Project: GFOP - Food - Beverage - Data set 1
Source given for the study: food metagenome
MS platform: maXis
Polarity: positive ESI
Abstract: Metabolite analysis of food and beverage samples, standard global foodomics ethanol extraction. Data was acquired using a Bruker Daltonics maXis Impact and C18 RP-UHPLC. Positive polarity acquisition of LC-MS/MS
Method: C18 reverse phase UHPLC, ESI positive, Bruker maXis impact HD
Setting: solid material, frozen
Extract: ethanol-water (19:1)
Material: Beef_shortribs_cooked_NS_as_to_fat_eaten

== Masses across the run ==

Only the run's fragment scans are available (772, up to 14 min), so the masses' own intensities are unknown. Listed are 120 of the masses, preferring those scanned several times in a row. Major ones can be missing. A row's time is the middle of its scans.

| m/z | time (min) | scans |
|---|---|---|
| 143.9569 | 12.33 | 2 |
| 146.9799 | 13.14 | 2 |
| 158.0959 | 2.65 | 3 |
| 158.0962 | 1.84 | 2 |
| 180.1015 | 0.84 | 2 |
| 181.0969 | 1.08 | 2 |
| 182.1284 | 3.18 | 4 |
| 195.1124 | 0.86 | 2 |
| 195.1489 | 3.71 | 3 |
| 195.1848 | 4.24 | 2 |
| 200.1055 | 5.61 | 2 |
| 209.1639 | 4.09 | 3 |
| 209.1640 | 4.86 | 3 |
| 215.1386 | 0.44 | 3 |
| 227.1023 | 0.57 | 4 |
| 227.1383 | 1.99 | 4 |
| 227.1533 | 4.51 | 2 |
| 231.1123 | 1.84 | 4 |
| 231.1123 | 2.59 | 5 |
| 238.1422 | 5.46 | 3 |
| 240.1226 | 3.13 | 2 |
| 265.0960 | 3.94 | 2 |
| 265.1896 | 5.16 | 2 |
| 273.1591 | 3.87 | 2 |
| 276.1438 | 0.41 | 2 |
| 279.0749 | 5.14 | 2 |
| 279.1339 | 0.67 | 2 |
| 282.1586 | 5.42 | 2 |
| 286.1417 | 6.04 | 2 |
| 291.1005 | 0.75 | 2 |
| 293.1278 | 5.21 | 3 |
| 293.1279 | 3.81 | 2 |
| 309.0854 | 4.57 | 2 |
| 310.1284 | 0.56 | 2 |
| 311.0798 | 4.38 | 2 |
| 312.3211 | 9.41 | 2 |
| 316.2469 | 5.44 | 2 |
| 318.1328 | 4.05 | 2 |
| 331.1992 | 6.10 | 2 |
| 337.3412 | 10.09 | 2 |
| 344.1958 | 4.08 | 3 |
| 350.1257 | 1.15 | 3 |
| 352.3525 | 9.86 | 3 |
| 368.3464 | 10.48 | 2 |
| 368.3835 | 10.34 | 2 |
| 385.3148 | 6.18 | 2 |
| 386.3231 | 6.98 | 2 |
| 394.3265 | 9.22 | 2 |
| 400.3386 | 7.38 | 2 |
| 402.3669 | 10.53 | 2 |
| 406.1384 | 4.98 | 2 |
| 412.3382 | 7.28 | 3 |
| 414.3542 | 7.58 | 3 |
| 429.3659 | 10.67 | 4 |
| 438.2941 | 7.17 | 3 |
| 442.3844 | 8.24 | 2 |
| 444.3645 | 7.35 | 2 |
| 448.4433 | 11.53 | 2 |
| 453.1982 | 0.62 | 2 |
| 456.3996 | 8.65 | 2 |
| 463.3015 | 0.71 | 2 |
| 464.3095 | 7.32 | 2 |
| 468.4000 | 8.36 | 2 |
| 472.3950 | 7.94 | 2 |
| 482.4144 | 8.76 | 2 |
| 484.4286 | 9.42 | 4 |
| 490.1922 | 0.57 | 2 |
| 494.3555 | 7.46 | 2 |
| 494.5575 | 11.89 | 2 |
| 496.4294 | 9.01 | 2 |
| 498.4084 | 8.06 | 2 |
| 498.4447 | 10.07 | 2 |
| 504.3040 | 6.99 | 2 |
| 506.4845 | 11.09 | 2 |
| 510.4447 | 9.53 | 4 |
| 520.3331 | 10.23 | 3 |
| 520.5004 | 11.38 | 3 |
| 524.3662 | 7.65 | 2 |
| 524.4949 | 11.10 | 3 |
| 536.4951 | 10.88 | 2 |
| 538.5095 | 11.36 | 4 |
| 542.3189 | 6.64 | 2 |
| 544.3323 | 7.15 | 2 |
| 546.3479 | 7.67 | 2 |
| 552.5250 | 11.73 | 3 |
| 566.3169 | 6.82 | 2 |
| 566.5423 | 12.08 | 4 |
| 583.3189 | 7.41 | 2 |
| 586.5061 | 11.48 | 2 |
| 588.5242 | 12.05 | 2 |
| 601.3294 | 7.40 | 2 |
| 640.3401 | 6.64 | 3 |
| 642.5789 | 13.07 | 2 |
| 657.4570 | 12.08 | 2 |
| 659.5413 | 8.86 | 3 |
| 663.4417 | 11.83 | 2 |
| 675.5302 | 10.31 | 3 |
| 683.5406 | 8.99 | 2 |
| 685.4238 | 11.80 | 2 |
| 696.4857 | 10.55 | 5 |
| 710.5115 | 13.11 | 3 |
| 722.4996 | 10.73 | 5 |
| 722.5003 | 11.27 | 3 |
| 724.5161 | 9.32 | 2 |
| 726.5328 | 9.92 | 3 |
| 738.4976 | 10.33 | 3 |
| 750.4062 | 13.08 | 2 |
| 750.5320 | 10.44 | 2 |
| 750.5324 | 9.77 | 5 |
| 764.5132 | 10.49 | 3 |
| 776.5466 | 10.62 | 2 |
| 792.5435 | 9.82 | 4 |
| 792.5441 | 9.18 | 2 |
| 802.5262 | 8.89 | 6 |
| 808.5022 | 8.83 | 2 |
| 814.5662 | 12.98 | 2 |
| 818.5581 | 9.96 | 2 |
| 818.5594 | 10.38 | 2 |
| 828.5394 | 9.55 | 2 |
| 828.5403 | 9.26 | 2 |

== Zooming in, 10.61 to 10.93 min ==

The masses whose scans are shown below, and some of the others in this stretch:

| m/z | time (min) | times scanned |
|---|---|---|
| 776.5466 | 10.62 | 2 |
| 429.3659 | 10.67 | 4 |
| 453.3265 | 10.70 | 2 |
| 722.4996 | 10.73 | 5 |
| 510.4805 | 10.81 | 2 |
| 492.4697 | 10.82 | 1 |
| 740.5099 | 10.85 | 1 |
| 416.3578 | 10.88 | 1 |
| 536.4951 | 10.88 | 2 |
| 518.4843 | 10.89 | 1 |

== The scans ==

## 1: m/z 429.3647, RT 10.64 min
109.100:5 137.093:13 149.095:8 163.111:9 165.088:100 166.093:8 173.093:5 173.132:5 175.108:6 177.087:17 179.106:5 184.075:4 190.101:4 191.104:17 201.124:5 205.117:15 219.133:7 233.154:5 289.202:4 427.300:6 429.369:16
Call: Ranked ion formulas (unconfirmed): C24H49N2O4+, score 0.33.

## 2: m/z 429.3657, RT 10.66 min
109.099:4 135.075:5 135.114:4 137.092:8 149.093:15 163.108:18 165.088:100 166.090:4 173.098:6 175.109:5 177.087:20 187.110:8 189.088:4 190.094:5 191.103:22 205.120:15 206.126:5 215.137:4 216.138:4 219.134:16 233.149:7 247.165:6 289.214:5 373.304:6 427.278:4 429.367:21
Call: The ion is C29H49O2+. A better scan would help confirm this. Some main peaks are unassigned, so the spectrum may be mixed.

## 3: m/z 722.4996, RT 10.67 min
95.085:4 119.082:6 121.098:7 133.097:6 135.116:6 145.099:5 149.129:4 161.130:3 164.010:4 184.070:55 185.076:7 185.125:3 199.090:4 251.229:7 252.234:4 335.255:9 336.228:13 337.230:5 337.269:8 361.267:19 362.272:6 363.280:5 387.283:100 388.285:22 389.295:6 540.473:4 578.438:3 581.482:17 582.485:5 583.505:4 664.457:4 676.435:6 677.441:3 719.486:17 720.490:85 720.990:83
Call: Tentative composition C41H73NO7P+. A better scan would help confirm this.

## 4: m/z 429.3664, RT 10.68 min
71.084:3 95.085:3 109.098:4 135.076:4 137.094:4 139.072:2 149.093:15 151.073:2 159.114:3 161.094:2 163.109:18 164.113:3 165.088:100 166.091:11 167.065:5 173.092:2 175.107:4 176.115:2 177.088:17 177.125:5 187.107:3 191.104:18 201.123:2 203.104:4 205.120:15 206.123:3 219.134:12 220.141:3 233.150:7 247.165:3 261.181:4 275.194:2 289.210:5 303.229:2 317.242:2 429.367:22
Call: Tentative composition C29H49O2+. A better scan would help confirm this. Some main peaks are unassigned, so the spectrum may be mixed.

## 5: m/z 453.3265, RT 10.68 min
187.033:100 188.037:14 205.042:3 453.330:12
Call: Tentative composition C28H46NaO3+. This ion alone may not settle the call.
Annotated peaks: 453.330 C28H46NaO3+ (precursor); 187.033 C9H8NaO3+

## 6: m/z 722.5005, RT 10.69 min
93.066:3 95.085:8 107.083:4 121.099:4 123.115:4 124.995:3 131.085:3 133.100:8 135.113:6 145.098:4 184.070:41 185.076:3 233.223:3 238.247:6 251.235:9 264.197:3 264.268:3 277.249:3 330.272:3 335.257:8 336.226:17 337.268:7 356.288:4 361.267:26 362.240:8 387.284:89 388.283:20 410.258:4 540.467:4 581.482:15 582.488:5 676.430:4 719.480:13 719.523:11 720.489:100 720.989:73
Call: Tentative composition C41H73NO7P+. A better scan would help confirm this.
Annotated peaks: 388.283 C24H38NO3+; 362.240 C18H37NO4P+; 337.268 C21H37O3+; 336.226 C16H35NO4P+; 335.257 C21H35O3+; 251.235 C17H31O+; 133.100 C10H13+; 123.115 C9H15+; 95.085 C7H11+

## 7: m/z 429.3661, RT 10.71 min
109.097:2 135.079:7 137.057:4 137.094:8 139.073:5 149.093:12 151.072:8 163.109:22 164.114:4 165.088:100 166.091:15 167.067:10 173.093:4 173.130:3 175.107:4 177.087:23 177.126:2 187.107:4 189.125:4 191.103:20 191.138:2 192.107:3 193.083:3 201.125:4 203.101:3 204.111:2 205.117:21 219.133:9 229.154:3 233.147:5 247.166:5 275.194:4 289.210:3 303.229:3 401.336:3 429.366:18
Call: Ranked ion formulas (unconfirmed): C24H49N2O4+, score 0.37.

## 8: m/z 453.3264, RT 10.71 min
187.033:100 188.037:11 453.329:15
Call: Tentative composition C28H46NaO3+. This ion alone may not settle the call. Some main peaks are unassigned, so the spectrum may be mixed.

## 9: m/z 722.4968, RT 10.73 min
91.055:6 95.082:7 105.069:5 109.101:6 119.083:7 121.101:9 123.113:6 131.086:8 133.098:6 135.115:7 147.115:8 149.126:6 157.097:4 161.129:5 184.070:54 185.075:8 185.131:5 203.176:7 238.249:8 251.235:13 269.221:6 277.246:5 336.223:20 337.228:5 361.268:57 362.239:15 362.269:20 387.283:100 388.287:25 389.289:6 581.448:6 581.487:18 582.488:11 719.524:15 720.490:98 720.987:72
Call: Fragments with one fitting formula: 149.126 C6H17N2O2+, 121.101 C9H13+.

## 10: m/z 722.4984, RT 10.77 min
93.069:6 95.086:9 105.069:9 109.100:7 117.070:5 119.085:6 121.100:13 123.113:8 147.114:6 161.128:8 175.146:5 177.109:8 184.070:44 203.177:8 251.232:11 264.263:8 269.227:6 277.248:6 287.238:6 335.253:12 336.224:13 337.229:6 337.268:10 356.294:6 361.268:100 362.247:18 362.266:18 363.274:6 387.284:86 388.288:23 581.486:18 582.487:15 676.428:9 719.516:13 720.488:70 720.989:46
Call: Precursor loses C2H8NO4P to 581.486. Fragments with one fitting formula: 95.086 C7H11+.

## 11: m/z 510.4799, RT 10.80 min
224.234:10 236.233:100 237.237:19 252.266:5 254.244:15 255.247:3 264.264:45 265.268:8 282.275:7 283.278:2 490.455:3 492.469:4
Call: A weak lead: Cer 32:1;O2, C32H63NO3, [M+H]+.
Annotated peaks: 282.275 C18H36NO+; 254.244 C16H32NO+; 252.266 C17H34N+; 236.233 C16H30N+; 224.234 C15H30N+

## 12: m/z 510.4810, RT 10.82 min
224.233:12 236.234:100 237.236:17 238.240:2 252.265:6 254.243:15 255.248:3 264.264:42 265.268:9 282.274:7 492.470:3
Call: A weak lead: Cer 32:1;O2, C32H63NO3, [M+H]+. A better scan would help confirm this.
Annotated peaks: 264.264 C18H34N+; 252.265 C17H34N+; 236.234 C16H30N+

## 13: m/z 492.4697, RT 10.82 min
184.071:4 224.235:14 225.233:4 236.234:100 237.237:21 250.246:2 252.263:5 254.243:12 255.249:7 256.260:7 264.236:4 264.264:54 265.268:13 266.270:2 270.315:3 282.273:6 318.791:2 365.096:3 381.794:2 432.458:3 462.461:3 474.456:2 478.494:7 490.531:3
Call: Appears at about the same time as scan 11, and the two masses fit one molecule, C32H63NO3, as [M+H]+ there and [M+H-H2O]+ here. So this ion is probably C32H62NO2+.
Annotated peaks: 264.264 C18H34N+; 256.260 C16H34NO+; 236.234 C16H30N+; 224.235 C15H30N+

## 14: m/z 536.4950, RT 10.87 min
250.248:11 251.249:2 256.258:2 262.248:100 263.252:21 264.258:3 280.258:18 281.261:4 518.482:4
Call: Tentative composition C34H66NO3+. This ion alone may not settle the call. Some main peaks are unassigned, so the spectrum may be mixed.

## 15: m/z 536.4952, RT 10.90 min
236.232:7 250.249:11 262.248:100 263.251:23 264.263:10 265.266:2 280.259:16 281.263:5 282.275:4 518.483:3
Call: Tentative composition C34H66NO3+. This ion alone may not settle the call. Some main peaks are unassigned, so the spectrum may be mixed.

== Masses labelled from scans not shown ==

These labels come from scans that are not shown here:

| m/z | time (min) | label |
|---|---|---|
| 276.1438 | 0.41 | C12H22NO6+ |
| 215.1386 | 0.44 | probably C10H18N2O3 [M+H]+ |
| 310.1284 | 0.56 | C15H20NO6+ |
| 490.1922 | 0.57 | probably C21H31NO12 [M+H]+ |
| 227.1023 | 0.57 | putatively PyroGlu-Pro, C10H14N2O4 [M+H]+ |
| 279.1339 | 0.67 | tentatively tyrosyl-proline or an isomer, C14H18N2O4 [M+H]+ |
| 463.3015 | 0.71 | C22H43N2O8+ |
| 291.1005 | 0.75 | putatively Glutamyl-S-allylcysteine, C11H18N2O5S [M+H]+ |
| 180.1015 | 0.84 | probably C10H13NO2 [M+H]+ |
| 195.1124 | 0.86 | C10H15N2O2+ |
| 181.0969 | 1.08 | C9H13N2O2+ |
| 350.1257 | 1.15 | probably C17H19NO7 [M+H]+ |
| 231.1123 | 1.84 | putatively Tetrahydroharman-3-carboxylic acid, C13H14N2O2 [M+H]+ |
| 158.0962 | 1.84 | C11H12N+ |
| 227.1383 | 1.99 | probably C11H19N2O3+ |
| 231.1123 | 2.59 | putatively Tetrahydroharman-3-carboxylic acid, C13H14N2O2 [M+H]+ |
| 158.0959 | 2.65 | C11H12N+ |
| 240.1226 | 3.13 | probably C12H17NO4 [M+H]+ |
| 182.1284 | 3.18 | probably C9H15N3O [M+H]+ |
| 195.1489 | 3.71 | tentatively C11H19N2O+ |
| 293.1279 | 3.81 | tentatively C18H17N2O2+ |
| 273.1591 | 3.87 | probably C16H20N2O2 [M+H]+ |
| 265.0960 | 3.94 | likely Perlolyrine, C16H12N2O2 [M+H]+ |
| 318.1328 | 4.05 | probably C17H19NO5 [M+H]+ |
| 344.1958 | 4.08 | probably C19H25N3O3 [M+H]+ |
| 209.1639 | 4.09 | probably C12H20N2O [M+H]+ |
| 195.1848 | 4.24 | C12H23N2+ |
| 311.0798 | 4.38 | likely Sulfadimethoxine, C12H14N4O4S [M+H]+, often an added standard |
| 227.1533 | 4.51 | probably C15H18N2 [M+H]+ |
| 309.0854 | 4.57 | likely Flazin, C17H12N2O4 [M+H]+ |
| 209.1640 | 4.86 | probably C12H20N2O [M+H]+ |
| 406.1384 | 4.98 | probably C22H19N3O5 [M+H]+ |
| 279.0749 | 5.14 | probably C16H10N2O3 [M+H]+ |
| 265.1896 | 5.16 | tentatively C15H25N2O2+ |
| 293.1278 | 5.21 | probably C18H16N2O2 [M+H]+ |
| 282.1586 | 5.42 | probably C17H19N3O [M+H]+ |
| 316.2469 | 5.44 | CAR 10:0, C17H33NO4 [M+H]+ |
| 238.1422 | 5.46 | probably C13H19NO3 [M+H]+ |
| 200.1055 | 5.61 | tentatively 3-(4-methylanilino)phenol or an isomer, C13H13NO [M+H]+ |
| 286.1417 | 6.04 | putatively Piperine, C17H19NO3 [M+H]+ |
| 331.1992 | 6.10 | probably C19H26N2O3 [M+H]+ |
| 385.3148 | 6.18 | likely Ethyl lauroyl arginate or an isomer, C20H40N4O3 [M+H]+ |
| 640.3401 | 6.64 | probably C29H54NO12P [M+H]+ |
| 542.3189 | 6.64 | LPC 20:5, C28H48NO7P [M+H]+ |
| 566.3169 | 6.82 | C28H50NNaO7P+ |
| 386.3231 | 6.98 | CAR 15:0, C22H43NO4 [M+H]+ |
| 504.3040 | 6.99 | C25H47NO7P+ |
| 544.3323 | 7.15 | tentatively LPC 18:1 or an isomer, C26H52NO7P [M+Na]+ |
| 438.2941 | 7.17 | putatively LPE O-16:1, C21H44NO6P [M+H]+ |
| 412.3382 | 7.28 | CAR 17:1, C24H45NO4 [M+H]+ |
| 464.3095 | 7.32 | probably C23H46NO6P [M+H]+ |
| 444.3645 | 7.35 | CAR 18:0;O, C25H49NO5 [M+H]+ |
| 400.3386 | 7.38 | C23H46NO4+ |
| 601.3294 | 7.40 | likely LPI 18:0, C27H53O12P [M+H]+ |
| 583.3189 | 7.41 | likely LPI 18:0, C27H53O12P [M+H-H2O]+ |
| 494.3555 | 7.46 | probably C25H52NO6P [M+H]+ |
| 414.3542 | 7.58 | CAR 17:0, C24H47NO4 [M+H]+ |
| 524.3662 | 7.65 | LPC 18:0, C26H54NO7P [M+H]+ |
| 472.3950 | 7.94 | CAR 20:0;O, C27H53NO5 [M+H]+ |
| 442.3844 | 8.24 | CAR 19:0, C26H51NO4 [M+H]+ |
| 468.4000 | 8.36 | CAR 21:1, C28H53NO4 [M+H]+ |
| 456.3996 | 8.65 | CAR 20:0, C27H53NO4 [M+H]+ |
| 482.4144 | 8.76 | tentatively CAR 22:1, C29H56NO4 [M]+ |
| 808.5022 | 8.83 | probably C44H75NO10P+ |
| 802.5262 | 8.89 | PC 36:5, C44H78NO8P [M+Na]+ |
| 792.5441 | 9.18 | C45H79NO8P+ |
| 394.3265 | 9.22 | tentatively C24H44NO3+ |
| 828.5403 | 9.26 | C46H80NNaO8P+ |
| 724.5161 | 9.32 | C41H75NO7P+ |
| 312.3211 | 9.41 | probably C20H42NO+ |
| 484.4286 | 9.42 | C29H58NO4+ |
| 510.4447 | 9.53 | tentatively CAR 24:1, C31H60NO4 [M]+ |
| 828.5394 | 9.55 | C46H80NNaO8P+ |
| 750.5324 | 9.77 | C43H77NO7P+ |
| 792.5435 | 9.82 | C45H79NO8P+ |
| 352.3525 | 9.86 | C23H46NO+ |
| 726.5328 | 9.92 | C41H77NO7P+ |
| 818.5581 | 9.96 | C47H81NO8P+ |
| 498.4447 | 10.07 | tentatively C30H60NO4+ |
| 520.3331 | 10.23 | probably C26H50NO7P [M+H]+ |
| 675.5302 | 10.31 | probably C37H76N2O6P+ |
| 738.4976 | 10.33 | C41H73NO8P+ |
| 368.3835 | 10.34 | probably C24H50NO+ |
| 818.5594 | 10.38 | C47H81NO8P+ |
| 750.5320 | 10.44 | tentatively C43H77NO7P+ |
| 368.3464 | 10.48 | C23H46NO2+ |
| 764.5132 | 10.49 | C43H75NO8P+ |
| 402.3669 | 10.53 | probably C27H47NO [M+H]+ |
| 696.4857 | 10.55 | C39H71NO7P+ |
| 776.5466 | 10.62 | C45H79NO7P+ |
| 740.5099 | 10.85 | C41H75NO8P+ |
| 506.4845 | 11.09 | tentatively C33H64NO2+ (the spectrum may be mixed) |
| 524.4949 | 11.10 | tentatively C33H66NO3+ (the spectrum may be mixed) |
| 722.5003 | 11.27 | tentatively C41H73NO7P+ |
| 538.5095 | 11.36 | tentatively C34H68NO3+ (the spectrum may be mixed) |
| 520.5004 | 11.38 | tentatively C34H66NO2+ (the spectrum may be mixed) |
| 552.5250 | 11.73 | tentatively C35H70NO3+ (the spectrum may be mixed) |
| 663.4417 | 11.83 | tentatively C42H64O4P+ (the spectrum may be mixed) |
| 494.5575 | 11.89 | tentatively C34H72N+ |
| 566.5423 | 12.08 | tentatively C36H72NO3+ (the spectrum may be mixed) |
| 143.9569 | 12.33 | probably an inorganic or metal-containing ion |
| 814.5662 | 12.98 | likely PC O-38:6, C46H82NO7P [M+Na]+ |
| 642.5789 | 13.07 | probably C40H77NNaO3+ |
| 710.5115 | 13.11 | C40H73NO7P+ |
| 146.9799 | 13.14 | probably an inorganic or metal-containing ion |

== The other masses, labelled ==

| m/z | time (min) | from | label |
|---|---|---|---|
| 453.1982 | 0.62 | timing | probably [2M+H]+ of the molecule that gives 227.1023 (putatively PyroGlu-Pro) |
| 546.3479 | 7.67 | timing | probably [M+Na]+ of the molecule that gives 524.3662 (LPC 18:0) |
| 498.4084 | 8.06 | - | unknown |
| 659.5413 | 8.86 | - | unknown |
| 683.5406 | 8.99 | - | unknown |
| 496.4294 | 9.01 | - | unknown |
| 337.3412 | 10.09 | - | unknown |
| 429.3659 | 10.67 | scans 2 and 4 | probably C29H49O2+ (the spectrum may be mixed) |
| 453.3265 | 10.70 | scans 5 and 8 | tentatively C28H46NaO3+ |
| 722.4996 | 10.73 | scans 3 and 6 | tentatively C41H73NO7P+ |
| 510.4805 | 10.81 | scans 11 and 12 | tentatively Cer 32:1;O2, C32H63NO3 [M+H]+ |
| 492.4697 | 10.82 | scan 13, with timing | probably [M+H-H2O]+ of the molecule that gives 510.4805 (tentatively Cer 32:1;O2) |
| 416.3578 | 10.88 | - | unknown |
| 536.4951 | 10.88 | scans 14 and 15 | tentatively C34H66NO3+ (the spectrum may be mixed) |
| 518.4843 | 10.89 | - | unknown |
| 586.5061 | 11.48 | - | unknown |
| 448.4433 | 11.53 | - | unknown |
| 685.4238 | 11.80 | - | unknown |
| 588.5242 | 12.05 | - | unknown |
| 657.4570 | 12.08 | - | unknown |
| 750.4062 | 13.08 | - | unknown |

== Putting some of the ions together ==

- At 0.57 min, 2 masses probably come from one molecule, putatively PyroGlu-Pro (C10H14N2O4): 227.1023 [M+H]+ and 453.1982 [2M+H]+.
- At 7.65 min, 2 masses probably come from one molecule, LPC 18:0 (C26H54NO7P): 524.3662 [M+H]+ and 546.3479 [M+Na]+.
- At 10.81 min, 2 masses probably come from one molecule, tentatively Cer 32:1;O2 (C32H63NO3): 510.4805 [M+H]+ and 492.4697 [M+H-H2O]+.